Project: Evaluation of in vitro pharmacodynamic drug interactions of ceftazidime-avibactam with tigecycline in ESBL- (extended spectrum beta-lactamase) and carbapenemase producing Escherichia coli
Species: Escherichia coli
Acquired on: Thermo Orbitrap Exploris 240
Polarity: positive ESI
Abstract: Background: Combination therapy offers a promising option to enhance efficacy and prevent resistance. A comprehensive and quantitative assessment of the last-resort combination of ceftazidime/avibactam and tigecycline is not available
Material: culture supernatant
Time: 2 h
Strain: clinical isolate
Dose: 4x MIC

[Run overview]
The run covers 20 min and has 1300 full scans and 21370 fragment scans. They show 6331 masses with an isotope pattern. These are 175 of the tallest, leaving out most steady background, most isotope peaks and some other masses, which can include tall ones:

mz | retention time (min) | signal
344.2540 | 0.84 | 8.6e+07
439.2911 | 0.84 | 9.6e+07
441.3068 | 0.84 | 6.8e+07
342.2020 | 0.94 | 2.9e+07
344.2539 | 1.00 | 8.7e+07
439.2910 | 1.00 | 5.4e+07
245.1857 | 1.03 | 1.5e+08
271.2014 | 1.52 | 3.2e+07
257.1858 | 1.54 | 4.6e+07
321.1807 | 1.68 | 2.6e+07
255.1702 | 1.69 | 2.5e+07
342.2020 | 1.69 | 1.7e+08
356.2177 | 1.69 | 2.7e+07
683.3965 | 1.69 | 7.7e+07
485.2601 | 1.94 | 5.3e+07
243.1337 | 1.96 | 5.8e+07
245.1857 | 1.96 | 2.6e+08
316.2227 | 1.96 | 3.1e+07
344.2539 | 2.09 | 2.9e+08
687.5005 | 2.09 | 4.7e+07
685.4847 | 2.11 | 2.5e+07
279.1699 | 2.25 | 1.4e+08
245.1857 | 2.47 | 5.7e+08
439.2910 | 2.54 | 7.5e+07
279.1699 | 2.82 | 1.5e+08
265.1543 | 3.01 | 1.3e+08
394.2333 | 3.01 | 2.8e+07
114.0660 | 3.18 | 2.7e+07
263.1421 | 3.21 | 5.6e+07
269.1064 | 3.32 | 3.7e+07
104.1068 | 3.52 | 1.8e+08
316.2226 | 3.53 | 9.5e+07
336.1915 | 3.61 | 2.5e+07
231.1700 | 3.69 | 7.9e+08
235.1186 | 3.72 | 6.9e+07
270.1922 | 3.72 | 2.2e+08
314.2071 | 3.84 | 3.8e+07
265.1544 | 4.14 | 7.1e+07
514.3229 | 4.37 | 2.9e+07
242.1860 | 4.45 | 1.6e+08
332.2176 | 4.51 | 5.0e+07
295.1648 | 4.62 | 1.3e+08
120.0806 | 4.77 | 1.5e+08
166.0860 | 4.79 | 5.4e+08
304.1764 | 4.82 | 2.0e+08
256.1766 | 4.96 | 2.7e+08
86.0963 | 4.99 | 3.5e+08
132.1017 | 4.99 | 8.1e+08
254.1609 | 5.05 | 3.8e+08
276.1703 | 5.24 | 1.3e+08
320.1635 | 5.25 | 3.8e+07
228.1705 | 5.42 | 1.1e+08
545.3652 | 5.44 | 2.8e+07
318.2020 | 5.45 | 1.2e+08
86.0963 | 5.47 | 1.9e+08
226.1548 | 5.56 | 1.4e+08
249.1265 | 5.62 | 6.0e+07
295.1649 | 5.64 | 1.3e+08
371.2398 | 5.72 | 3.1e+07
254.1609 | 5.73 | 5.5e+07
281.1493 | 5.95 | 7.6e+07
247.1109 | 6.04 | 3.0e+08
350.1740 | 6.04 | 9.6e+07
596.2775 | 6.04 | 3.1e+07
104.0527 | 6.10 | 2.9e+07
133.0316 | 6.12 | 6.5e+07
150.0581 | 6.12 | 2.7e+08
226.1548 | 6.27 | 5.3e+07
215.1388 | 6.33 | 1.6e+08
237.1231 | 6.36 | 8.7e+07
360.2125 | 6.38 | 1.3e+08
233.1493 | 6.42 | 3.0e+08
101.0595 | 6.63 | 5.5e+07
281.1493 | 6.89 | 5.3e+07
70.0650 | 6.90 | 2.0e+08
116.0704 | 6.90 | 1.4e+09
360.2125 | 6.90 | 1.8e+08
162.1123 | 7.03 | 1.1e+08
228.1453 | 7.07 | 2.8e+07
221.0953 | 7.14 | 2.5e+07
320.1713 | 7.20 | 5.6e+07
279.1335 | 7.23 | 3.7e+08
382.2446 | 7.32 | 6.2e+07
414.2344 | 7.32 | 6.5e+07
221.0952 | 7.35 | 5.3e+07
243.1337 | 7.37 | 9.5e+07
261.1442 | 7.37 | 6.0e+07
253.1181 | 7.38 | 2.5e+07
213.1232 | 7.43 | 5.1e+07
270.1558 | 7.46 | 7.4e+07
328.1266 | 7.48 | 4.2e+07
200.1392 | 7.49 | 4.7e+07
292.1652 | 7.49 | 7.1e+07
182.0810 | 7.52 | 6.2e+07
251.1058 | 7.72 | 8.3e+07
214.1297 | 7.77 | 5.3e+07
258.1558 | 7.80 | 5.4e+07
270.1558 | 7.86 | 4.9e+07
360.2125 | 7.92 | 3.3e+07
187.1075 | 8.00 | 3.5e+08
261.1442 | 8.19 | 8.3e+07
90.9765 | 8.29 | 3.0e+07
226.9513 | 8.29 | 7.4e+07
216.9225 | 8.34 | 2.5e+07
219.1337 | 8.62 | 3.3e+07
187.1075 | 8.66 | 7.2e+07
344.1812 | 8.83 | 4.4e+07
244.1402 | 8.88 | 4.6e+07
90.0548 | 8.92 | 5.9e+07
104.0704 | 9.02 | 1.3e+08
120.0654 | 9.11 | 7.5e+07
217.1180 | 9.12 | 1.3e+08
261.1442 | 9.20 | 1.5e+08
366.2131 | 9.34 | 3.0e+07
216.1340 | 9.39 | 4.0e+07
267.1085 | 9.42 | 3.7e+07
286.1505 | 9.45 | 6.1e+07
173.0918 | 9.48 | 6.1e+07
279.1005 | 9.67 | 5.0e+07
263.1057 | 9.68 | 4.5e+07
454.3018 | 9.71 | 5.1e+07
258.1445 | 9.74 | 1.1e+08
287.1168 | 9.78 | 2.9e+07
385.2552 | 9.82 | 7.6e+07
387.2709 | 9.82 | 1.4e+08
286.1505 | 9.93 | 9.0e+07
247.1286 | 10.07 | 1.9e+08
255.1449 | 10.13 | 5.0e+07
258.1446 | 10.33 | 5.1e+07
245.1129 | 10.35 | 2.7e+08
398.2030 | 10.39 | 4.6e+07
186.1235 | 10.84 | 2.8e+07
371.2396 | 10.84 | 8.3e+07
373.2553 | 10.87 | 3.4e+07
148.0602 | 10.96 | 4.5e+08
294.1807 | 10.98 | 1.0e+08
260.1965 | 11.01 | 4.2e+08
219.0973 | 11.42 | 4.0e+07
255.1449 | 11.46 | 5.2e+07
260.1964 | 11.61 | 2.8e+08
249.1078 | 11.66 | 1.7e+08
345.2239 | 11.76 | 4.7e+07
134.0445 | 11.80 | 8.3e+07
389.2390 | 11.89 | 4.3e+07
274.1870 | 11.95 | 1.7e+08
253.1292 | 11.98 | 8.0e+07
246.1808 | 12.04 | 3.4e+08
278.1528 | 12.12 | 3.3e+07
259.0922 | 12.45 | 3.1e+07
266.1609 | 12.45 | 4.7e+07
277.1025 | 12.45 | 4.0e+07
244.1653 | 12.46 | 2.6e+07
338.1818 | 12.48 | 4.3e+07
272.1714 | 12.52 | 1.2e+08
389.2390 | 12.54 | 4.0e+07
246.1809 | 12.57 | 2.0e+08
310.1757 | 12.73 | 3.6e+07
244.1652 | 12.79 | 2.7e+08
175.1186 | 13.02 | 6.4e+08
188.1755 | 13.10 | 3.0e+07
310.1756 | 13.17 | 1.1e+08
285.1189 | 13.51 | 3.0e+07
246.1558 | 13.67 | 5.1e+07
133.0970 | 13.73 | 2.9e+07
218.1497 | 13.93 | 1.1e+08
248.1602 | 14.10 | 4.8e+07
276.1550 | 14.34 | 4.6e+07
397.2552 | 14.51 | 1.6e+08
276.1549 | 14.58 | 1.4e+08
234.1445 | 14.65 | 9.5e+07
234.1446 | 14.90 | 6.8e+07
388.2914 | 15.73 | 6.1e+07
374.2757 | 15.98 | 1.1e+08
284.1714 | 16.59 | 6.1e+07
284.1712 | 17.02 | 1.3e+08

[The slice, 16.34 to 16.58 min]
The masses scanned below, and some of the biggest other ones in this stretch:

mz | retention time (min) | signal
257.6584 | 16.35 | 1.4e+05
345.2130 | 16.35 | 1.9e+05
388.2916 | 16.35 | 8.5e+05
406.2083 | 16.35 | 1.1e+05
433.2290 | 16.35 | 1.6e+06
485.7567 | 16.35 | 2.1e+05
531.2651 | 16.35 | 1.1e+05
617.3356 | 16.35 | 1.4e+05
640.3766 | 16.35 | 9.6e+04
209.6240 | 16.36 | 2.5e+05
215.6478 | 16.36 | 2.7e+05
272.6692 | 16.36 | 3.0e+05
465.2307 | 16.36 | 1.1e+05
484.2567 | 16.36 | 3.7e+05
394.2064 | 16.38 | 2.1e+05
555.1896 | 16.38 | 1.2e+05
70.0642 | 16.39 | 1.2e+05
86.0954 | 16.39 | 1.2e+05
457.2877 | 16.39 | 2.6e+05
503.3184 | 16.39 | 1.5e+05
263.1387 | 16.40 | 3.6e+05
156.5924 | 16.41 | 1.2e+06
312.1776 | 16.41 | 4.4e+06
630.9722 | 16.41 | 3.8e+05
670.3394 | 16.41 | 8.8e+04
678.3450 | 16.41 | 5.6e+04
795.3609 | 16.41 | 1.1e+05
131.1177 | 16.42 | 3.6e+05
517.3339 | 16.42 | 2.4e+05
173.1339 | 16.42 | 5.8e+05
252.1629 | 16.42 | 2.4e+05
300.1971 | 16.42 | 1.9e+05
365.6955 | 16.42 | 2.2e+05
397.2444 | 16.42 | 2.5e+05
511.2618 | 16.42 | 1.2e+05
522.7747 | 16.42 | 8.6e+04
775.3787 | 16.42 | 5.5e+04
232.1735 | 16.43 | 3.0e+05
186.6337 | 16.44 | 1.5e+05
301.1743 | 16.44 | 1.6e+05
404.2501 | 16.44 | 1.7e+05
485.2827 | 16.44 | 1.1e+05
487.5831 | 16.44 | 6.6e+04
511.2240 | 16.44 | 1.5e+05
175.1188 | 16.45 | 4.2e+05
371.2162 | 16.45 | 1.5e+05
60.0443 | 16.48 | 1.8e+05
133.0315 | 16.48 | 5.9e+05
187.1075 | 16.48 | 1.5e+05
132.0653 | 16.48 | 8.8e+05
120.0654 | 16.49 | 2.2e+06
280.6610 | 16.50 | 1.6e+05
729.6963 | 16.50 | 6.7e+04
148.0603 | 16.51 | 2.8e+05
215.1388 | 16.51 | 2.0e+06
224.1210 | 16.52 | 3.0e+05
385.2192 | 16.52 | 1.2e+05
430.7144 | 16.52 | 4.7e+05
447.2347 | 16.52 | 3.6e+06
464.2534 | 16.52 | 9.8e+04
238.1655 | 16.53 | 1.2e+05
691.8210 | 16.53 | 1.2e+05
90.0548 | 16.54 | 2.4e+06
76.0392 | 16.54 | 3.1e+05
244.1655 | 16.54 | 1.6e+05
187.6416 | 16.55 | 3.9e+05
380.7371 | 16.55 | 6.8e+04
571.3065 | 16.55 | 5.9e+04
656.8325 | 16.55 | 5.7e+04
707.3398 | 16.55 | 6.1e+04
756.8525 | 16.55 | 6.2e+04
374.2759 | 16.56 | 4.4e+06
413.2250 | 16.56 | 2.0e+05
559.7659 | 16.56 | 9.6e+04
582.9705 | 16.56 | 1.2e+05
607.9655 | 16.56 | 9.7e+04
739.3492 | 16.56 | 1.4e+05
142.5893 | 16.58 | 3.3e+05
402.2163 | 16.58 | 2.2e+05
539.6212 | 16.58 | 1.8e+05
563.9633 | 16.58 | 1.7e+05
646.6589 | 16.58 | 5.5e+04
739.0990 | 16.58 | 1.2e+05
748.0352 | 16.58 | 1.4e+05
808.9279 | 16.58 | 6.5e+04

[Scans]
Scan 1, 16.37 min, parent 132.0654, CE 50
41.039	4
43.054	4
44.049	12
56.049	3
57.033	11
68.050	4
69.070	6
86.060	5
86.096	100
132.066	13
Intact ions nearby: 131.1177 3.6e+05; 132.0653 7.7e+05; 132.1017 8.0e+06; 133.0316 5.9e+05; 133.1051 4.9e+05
Composition C5H10NO3+; not identified further. Much of the strong signal is not assigned to this ion. The spectrum may be mixed.

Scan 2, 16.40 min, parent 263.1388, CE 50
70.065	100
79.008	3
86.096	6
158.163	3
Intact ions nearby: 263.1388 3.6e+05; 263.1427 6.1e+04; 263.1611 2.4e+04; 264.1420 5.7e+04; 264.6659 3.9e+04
Ion C14H19N2O3+, likely [M+H]+ of C14H18N2O3; structure open.
Annotated peaks: 70.065: C4H8N+ (loss of C10H11NO3) | 86.096: C5H12N+ (loss of C9H7NO3)
Possible structures for C14H18N2O3 [M+H]+ (probability): Prolylyphenylalanine, O=C(O)C(Cc1ccccc1)NC(=O)C1CCCN1: 0.29 | not listed: 0.71

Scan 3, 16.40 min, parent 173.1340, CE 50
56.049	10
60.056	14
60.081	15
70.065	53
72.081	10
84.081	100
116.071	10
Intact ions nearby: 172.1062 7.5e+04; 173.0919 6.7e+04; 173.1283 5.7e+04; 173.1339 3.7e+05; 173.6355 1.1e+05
No formula scored well. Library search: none.

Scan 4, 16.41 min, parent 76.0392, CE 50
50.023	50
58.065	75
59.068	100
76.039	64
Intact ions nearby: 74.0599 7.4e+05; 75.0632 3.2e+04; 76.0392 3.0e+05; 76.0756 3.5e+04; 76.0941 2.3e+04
Best ion formula, uncertain: C2H6NO2+. This scan alone may not settle the call. Much of the strong signal is not assigned to this ion.

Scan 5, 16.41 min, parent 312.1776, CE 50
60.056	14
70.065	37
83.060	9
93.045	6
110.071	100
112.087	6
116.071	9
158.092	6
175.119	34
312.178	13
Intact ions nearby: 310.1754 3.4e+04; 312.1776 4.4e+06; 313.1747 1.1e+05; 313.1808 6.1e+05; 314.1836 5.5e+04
Tentatively arginylhistidine, N=C(N)NCCCC(N)C(=O)NC(Cc1cnc[nH]1)C(=O)O or a related isomer (C12H21N7O3, [M+H]+). Class: Carboxylic acids and derivatives.
Annotated peaks: 70.065: C4H8N+ | 83.060: C4H7N2+ | 93.045: C5H5N2+ | 110.071: C5H8N3+ | 112.087: C5H10N3+ | 116.071: C5H10NO2+ (loss of C7H12N6O) | 158.092: C6H12N3O2+ (loss of C6H10N4O) | 175.119: C6H15N4O2+ (loss of C6H7N3O) | 312.178: C12H22N7O3+ (precursor)
Possible structures for C12H21N7O3 [M+H]+ (probability): arginylhistidine, N=C(N)NCCCC(N)C(=O)NC(Cc1cnc[nH]1)C(=O)O: 0.32 | histidylarginine, NC(N)=NCCCC(NC(=O)C(N)Cc1cnc[nH]1)C(=O)O: 0.05 | not listed: 0.63

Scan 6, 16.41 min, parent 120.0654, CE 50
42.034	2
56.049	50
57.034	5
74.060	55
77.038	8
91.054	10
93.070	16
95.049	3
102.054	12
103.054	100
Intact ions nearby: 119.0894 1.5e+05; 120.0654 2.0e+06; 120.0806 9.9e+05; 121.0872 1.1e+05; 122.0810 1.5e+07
Composition C4H10NO3+; not identified further. Class: Carboxylic acids and derivatives.
Annotated peaks: 56.049: C3H6N+ (loss of CH2O2 + H2O) | 57.034: C3H5O+ (loss of CH5NO2) | 74.060: C3H8NO+ (loss of CH2O2) | 102.054: C4H8NO2+ (loss of H2O)

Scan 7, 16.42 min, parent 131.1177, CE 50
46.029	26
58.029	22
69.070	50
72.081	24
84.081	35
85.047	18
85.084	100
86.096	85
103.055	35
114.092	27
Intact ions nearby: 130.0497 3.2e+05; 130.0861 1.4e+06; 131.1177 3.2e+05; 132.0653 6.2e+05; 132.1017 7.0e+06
Ion C6H15N2O+, likely [M+H]+ of C6H14N2O; structure open. Class: Carboxylic acids and derivatives.
Annotated peaks: 46.029: CH4NO+ (loss of C5H11N) | 58.029: C2H4NO+ (loss of C4H11N) | 69.070: C5H9+ (loss of CH6N2O) | 72.081: C4H10N+ (loss of C2H5NO) | 84.081: C5H10N+ (loss of CH5NO) | 86.096: C5H12N+ (loss of CH3NO) | 114.092: C6H12NO+ (loss of NH3)
Possible structures for C6H14N2O [M+H]+ (probability): N-(5-aminopentyl)formamide, NCCCCCNC=O: 0.45 | not listed: 0.55

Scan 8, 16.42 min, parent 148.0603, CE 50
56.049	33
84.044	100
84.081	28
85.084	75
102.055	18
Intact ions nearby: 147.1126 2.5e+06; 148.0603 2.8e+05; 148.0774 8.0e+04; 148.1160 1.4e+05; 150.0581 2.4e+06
[M+H]+ of C5H9NO4, probably glutamic acid, NC(CCC(=O)O)C(=O)O. Class: Carboxylic acids and derivatives. The spectrum may be mixed.
Annotated peaks: 56.049: C3H6N+ (loss of C2H4O4) | 84.044: C4H6NO+ (loss of CH2O2 + H2O) | 102.055: C4H8NO2+ (loss of CH2O2)
Possible structures for C5H9NO4 [M+H]+ (probability): glutamic acid, NC(CCC(=O)O)C(=O)O: 0.90 | not listed: 0.10

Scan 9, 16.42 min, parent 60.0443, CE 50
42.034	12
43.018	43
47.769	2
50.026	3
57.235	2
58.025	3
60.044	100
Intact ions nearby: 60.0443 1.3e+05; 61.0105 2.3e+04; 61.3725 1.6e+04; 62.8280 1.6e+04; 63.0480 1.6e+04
Composition C2H6NO+; not identified further.
Annotated peaks: 42.034: C2H4N+ (loss of H2O) | 43.018: C2H3O+ (loss of NH3) | 60.044: C2H6NO+ (precursor)
Possible structures for C2H5NO [M+H]+ (probability): N-Methylformamide, CNC=O: 0.07 | Aminoacetaldehyde, NCC=O: 0.05 | Acetamide, CC(N)=O: 0.04 | not listed: 0.84

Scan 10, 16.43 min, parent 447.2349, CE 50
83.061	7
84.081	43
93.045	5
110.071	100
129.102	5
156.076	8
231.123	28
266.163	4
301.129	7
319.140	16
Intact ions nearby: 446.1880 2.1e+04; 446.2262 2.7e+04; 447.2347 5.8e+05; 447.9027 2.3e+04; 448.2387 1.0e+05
Likely NCCCCC(N)C(=O)NC(Cc1cnc[nH]1)C(=O)NC(Cc1ccc(O)cc1)C(=O)O or a close isomer (C21H30N6O5, [M+H]+). Class: Polypeptides.
Annotated peaks: 83.061: C4H7N2+ | 84.081: C5H10N+ | 93.045: C5H5N2+ | 110.071: C5H8N3+ | 129.102: C6H13N2O+ | 156.076: C6H10N3O2+ | 301.129: C15H17N4O3+ (loss of C6H14N2O2) | 319.140: C15H19N4O4+ (loss of C6H12N2O)

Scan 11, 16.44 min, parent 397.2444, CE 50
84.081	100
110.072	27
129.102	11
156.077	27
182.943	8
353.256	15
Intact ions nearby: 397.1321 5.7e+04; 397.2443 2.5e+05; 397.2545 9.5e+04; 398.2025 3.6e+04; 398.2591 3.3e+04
Fragments with one fitting formula: 156.077 C6H10N3O2+, 129.102 C6H13N2O+, 110.072 C5H8N3+, 84.081 C5H10N+. Ranked ion formulas (unconfirmed): C19H33N4O5+ 0.27. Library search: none.

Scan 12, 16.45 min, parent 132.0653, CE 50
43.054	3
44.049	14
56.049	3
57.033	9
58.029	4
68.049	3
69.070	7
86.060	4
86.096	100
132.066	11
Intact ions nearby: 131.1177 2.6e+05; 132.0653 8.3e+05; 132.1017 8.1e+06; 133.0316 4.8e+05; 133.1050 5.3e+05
Composition C5H10NO3+; not identified further. Much of the strong signal is not assigned to this ion. The spectrum may be mixed.

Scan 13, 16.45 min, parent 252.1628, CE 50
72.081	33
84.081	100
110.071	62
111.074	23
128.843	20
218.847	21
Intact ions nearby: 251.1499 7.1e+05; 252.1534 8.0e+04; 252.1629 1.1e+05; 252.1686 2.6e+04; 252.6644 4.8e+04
Fragments with one fitting formula: 72.081 C4H10N+. No formula scored well. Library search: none.

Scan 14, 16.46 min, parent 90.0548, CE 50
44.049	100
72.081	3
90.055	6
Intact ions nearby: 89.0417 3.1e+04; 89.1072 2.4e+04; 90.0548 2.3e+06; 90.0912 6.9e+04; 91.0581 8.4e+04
Tentatively Alanine, CC(N)C(=O)O (C3H7NO2, [M+H]+). Class: Carboxylic acids and derivatives.
Annotated peaks: 44.049: C2H6N+ (loss of CH2O2) | 90.055: C3H8NO2+ (precursor)
Possible structures for C3H7NO2 [M+H]+ (probability): Alanine, CC(N)C(=O)O: 0.51 | Sarcosine, CNCC(=O)O: 0.13 | not listed: 0.36

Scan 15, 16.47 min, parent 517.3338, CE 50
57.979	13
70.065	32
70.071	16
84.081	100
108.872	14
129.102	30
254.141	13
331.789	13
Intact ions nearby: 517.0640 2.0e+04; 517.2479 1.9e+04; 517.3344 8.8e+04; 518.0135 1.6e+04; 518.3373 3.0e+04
Ion C23H45N6O7+, likely [M+H]+ of C23H44N6O7; structure open. Class: Polypeptides. This scan alone may not settle the call.
Annotated peaks: 70.065: C4H8N+ | 84.081: C5H10N+ | 129.102: C6H13N2O+ | 254.141: C16H18N2O+•

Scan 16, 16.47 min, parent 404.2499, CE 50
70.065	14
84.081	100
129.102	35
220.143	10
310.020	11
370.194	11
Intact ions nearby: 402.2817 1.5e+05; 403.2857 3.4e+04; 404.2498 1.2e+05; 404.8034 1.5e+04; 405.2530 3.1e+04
Tentatively lysylglutamyllysine, NCCCCC(N)C(=O)NC(CCC(=O)O)C(=O)NC(CCCCN)C(=O)O or a related isomer (C17H33N5O6, [M+H]+). Class: Polypeptides.
Annotated peaks: 70.065: C4H8N+ | 84.081: C5H10N+ | 129.102: C6H13N2O+ | 220.143: C12H18N3O+

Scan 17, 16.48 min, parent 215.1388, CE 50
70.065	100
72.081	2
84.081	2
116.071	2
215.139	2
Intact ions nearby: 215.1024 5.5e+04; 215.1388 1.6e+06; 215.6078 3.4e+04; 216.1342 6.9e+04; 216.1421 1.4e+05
Likely H-Pro-Val-OH, CC(C)C(NC(=O)C1CCCN1)C(=O)O or a close isomer (C10H18N2O3, [M+H]+). Class: Carboxylic acids and derivatives.
Annotated peaks: 70.065: C4H8N+ (loss of C6H11NO3) | 215.139: C10H19N2O3+ (precursor)

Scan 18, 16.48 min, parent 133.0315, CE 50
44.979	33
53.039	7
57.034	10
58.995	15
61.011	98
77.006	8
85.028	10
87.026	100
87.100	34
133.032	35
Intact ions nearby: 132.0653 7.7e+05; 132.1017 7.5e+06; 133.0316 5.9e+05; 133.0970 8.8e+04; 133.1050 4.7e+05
Ion C5H9O2S+, likely [M+H]+ of C5H8O2S; structure open. The spectrum may be mixed.
Annotated peaks: 44.979: CHS+ (loss of C4H8O2) | 53.039: C4H5+ (loss of CH4O2S) | 57.034: C3H5O+ (loss of C2H4OS) | 58.995: C2H3S+ (loss of C3H6O2) | 61.011: C2H5S+ (loss of C3H4O2) | 77.006: C2H5OS+ (loss of C3H4O) | 85.028: C4H5O2+ (loss of CH4S) | 87.026: C4H7S+ (loss of CH2O2) | 133.032: C5H9O2S+ (precursor)
Possible structures for C5H8O2S [M+H]+ (probability): 3-methylsulfanyloxolan-2-one, CSC1CCOC1=O: 0.19 | not listed: 0.81

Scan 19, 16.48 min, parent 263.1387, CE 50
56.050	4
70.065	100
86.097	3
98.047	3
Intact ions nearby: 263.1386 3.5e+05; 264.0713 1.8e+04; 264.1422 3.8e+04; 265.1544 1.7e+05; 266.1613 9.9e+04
Best ion formula, uncertain: C14H19N2O3+.
Annotated peaks: 56.050: C3H6N+ | 70.065: C4H8N+ (loss of C10H11NO3)

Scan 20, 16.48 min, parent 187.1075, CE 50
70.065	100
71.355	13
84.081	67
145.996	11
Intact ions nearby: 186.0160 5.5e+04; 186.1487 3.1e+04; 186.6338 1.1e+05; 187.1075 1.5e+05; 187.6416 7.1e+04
Ion C8H15N2O3+, likely [M+H]+ of C8H14N2O3; structure open.
Annotated peaks: 70.065: C4H8N+ (loss of C4H7NO3) | 84.081: C5H10N+ (loss of C3H5NO3)
Possible structures for C8H14N2O3 [M+H]+ (probability): Alanyl-proline, CC(N)C(=O)N1CCCC1C(=O)O: 0.32 | not listed: 0.68

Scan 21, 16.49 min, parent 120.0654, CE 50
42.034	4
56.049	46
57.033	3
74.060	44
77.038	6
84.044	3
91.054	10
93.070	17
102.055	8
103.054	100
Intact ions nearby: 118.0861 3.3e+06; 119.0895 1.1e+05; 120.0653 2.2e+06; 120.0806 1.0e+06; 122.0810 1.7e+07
Composition C4H10NO3+; not identified further.

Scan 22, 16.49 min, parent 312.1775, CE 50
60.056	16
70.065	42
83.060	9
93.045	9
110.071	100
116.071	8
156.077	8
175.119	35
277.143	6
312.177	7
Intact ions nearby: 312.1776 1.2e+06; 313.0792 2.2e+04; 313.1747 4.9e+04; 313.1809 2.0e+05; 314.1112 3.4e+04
Tentatively arginylhistidine, N=C(N)NCCCC(N)C(=O)NC(Cc1cnc[nH]1)C(=O)O or a related isomer (C12H21N7O3, [M+H]+). Class: Carboxylic acids and derivatives.
Annotated peaks: 70.065: C4H8N+ | 83.060: C4H7N2+ | 93.045: C5H5N2+ | 110.071: C5H8N3+ | 116.071: C5H10NO2+ (loss of C7H12N6O) | 156.077: C6H10N3O2+ (loss of C6H12N4O) | 175.119: C6H15N4O2+ (loss of C6H7N3O) | 312.177: C12H22N7O3+ (precursor)
Possible structures for C12H21N7O3 [M+H]+ (probability): arginylhistidine, N=C(N)NCCCC(N)C(=O)NC(Cc1cnc[nH]1)C(=O)O: 0.32 | histidylarginine, NC(N)=NCCCC(NC(=O)C(N)Cc1cnc[nH]1)C(=O)O: 0.05 | not listed: 0.63

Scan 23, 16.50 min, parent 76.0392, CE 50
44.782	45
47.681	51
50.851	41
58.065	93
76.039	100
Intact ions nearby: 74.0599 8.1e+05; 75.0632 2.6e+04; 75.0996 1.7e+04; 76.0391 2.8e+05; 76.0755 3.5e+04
Best ion formula, uncertain: C2H6NO2+. This scan alone may not settle the call. Much of the strong signal is not assigned to this ion.

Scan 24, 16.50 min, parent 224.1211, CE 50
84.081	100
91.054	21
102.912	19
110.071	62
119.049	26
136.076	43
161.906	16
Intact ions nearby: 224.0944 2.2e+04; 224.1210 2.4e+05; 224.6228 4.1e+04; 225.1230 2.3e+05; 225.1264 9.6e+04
Fragments with one fitting formula: 110.071 C5H8N3+, 91.054 C7H7+, 84.081 C5H10N+. No formula scored well. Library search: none.

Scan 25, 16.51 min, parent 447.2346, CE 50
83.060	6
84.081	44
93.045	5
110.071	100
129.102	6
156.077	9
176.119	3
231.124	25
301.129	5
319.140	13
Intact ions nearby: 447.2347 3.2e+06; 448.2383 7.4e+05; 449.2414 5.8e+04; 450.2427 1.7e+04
Likely NCCCCC(N)C(=O)NC(Cc1cnc[nH]1)C(=O)NC(Cc1ccc(O)cc1)C(=O)O or a close isomer (C21H30N6O5, [M+H]+). Class: Polypeptides.
Annotated peaks: 83.060: C4H7N2+ | 84.081: C5H10N+ | 93.045: C5H5N2+ | 110.071: C5H8N3+ | 129.102: C6H13N2O+ | 156.077: C6H10N3O2+ | 231.124: C12H15N4O+ | 301.129: C15H17N4O3+ (loss of C6H14N2O2) | 319.140: C15H19N4O4+ (loss of C6H12N2O)

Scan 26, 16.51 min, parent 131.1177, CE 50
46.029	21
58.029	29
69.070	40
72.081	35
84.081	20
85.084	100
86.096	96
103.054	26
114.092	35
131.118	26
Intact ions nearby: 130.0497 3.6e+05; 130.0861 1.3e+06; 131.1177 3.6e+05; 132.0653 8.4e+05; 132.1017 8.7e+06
Composition C6H15N2O+; not identified further. Class: Carboxylic acids and derivatives.
Annotated peaks: 46.029: CH4NO+ (loss of C5H11N) | 58.029: C2H4NO+ (loss of C4H11N) | 69.070: C5H9+ (loss of CH6N2O) | 72.081: C4H10N+ (loss of C2H5NO) | 84.081: C5H10N+ (loss of CH5NO) | 86.096: C5H12N+ (loss of CH3NO) | 114.092: C6H12NO+ (loss of NH3) | 131.118: C6H15N2O+ (precursor)

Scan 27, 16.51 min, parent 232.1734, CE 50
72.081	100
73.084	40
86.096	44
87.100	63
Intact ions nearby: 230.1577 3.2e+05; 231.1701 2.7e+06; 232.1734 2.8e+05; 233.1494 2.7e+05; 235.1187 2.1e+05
Tentatively ValylIsoleucine, CCC(C)C(NC(=O)C(N)C(C)C)C(=O)O or a related isomer (C11H22N2O3, [M+H]+). Class: Carboxylic acids and derivatives. What was isolated is the M+1 isotope of that ion.

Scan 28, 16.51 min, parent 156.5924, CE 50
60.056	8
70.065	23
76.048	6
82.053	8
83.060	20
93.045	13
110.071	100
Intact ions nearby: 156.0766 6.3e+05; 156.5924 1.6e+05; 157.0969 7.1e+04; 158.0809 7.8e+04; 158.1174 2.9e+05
No formula scored well. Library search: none.

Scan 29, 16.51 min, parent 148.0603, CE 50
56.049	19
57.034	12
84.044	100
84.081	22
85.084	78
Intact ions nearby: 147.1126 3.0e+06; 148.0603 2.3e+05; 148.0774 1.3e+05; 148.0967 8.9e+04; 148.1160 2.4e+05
[M+H]+ of C5H9NO4, probably glutamic acid, NC(CCC(=O)O)C(=O)O. Class: Carboxylic acids and derivatives. The spectrum may be mixed.
Annotated peaks: 56.049: C3H6N+ (loss of C2H4O4) | 57.034: C3H5O+ (loss of C2H5NO3) | 84.044: C4H6NO+ (loss of CH2O2 + H2O)
Possible structures for C5H9NO4 [M+H]+ (probability): glutamic acid, NC(CCC(=O)O)C(=O)O: 0.89 | not listed: 0.11

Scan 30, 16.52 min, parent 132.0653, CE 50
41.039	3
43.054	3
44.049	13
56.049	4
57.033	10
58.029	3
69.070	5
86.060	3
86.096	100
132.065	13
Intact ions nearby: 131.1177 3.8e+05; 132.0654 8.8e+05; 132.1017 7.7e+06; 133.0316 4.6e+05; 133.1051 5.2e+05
Composition C5H10NO3+; not identified further. Much of the strong signal is not assigned to this ion. The spectrum may be mixed.

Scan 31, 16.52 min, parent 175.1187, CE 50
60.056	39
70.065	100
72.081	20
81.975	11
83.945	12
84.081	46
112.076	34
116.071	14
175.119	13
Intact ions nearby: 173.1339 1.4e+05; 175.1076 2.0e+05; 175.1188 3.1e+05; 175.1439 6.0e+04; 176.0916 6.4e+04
[M+H]+ of C6H14N4O2, probably Arginine, NC(N)=NCCCC(N)C(=O)O. Class: Carboxylic acids and derivatives.
Annotated peaks: 70.065: C4H8N+ (loss of C2H7N3O2) | 72.081: C4H10N+ (loss of C2H5N3O2) | 84.081: C5H10N+ (loss of CH5N3O2) | 116.071: C5H10NO2+ from *CCCC(N)C(=O)O | 175.119: C6H15N4O2+ (precursor)
Possible structures for C6H14N4O2 [M+H]+ (probability): Arginine, NC(N)=NCCCC(N)C(=O)O: 0.78 | not listed: 0.22

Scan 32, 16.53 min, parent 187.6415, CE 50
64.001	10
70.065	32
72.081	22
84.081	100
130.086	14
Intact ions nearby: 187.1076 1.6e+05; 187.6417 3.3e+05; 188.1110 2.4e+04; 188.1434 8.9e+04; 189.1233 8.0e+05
No formula scored well. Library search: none.

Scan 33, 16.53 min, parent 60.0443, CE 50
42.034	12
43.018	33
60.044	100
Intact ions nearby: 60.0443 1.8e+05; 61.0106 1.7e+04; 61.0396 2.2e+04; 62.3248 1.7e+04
[M+H]+ of C2H5NO, probably Acetamide, CC(N)=O. Class: Carboximidic acids and derivatives.
Annotated peaks: 42.034: C2H4N+ (loss of H2O) | 43.018: C2H3O+ (loss of NH3) | 60.044: C2H6NO+ (precursor)
Possible structures for C2H5NO [M+H]+ (probability): Acetamide, CC(N)=O: 0.81 | not listed: 0.19

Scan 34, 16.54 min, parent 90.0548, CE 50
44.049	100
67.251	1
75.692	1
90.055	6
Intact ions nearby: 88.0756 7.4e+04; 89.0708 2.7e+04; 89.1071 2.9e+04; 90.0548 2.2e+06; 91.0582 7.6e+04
Composition C3H8NO2+; not identified further. This scan alone may not settle the call.
Annotated peaks: 44.049: C2H6N+ (loss of CH2O2) | 90.055: C3H8NO2+ (precursor)
Possible structures for C3H7NO2 [M+H]+ (probability): Alanine, CC(N)C(=O)O: 0.23 | Sarcosine, CNCC(=O)O: 0.03 | not listed: 0.74

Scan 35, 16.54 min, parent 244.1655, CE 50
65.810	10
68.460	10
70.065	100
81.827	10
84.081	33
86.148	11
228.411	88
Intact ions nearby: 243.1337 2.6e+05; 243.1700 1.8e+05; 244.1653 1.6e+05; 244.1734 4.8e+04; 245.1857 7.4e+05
Ion C11H22N3O3+, likely [M+H]+ of C11H21N3O3; structure open. Class: Carboxylic acids and derivatives.
Annotated peaks: 70.065: C4H8N+ (loss of C7H14N2O3) | 84.081: C5H10N+ (loss of C6H12N2O3)
Possible structures for C11H21N3O3 [M+H]+ (probability): prolyllysine, NCCCCC(NC(=O)C1CCCN1)C(=O)O: 0.10 | not listed: 0.90

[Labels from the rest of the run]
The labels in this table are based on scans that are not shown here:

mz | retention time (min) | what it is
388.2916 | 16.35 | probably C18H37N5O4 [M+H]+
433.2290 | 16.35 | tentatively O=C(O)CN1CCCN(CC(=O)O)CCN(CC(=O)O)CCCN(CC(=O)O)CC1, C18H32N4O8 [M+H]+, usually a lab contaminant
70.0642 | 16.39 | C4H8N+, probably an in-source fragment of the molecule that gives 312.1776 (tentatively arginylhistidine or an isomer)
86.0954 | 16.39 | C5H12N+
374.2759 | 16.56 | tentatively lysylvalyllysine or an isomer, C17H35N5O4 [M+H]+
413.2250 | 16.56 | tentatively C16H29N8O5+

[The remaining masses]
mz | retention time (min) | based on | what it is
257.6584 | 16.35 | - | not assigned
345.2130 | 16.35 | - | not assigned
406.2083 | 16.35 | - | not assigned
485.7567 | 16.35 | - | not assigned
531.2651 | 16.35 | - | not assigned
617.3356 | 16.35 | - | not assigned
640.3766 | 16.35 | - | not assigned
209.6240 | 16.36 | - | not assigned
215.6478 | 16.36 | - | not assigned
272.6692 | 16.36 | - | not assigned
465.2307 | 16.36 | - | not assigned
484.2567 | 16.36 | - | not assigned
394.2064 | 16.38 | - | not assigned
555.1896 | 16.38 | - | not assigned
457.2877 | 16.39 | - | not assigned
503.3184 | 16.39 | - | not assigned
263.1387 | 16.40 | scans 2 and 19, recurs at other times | probably C14H18N2O3 [M+H]+ (perhaps background, or a peak's tail)
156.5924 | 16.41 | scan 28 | not assigned
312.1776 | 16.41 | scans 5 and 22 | tentatively arginylhistidine or an isomer, C12H21N7O3 [M+H]+
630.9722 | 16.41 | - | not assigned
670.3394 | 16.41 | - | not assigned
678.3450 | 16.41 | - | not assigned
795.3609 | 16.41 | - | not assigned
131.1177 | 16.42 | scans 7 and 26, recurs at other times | probably C6H14N2O [M+H]+ (perhaps background, or a peak's tail)
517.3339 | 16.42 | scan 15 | probably C23H44N6O7 [M+H]+
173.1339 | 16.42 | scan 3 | not assigned
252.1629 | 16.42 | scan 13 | not assigned
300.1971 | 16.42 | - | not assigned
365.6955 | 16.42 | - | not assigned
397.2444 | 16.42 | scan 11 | not assigned
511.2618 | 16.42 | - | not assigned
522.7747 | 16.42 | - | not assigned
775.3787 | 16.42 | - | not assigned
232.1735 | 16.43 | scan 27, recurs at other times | perhaps an isotope peak of C11H23N2O3+ (perhaps background, or a peak's tail)
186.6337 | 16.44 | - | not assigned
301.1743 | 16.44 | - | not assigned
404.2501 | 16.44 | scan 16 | tentatively lysylglutamyllysine or an isomer, C17H33N5O6 [M+H]+
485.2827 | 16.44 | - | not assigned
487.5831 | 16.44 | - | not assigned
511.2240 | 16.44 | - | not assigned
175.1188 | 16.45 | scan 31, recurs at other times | likely Arginine, C6H14N4O2 [M+H]+ (perhaps background, or a peak's tail)
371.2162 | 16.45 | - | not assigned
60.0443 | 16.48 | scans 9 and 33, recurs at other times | likely Acetamide, C2H5NO [M+H]+ (perhaps background, or a peak's tail)
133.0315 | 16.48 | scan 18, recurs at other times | probably C5H8O2S [M+H]+ (the spectrum may be mixed) (perhaps background, or a peak's tail)
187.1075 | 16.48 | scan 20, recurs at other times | probably C8H14N2O3 [M+H]+ (perhaps background, or a peak's tail)
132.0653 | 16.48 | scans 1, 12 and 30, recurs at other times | probably C5H10NO3+ (the spectrum may be mixed) (perhaps background, or a peak's tail)
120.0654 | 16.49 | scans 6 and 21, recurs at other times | C4H10NO3+ (perhaps background, or a peak's tail)
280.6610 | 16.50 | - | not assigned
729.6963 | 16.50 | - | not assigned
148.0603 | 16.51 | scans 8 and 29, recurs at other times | likely glutamic acid, C5H9NO4 [M+H]+ (the spectrum may be mixed) (perhaps background, or a peak's tail)
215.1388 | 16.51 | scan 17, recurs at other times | likely H-Pro-Val-OH or an isomer, C10H18N2O3 [M+H]+ (perhaps background, or a peak's tail)
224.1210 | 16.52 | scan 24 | not assigned
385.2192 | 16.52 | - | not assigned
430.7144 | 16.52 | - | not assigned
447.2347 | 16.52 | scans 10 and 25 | likely NCCCCC(N)C(=O)NC(Cc1cnc[nH]1)C(=O)NC(Cc1ccc(O)cc1)C(=O)O or an isomer, C21H30N6O5 [M+H]+
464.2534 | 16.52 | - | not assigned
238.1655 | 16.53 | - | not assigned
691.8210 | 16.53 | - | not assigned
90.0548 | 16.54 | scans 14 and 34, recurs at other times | tentatively Alanine, C3H7NO2 [M+H]+ (perhaps background, or a peak's tail)
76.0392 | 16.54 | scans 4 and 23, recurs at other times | tentatively C2H6NO2+ (the spectrum may be mixed) (perhaps background, or a peak's tail)
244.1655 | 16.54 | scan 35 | probably C11H21N3O3 [M+H]+
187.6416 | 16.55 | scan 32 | not assigned
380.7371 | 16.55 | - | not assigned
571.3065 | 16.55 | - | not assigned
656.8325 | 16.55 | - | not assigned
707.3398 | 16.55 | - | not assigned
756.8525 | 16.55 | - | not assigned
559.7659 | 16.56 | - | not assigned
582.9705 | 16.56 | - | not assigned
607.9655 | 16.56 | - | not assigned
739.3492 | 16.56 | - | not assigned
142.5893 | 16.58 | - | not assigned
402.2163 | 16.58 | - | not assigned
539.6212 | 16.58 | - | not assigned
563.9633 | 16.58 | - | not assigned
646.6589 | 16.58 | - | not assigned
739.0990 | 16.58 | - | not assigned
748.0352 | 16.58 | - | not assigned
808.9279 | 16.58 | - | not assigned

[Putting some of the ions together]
- At 16.41 min, 2 masses probably come from one molecule, tentatively arginylhistidine or an isomer (C12H21N7O3): 312.1776 [M+H]+ and 70.0642 fragment.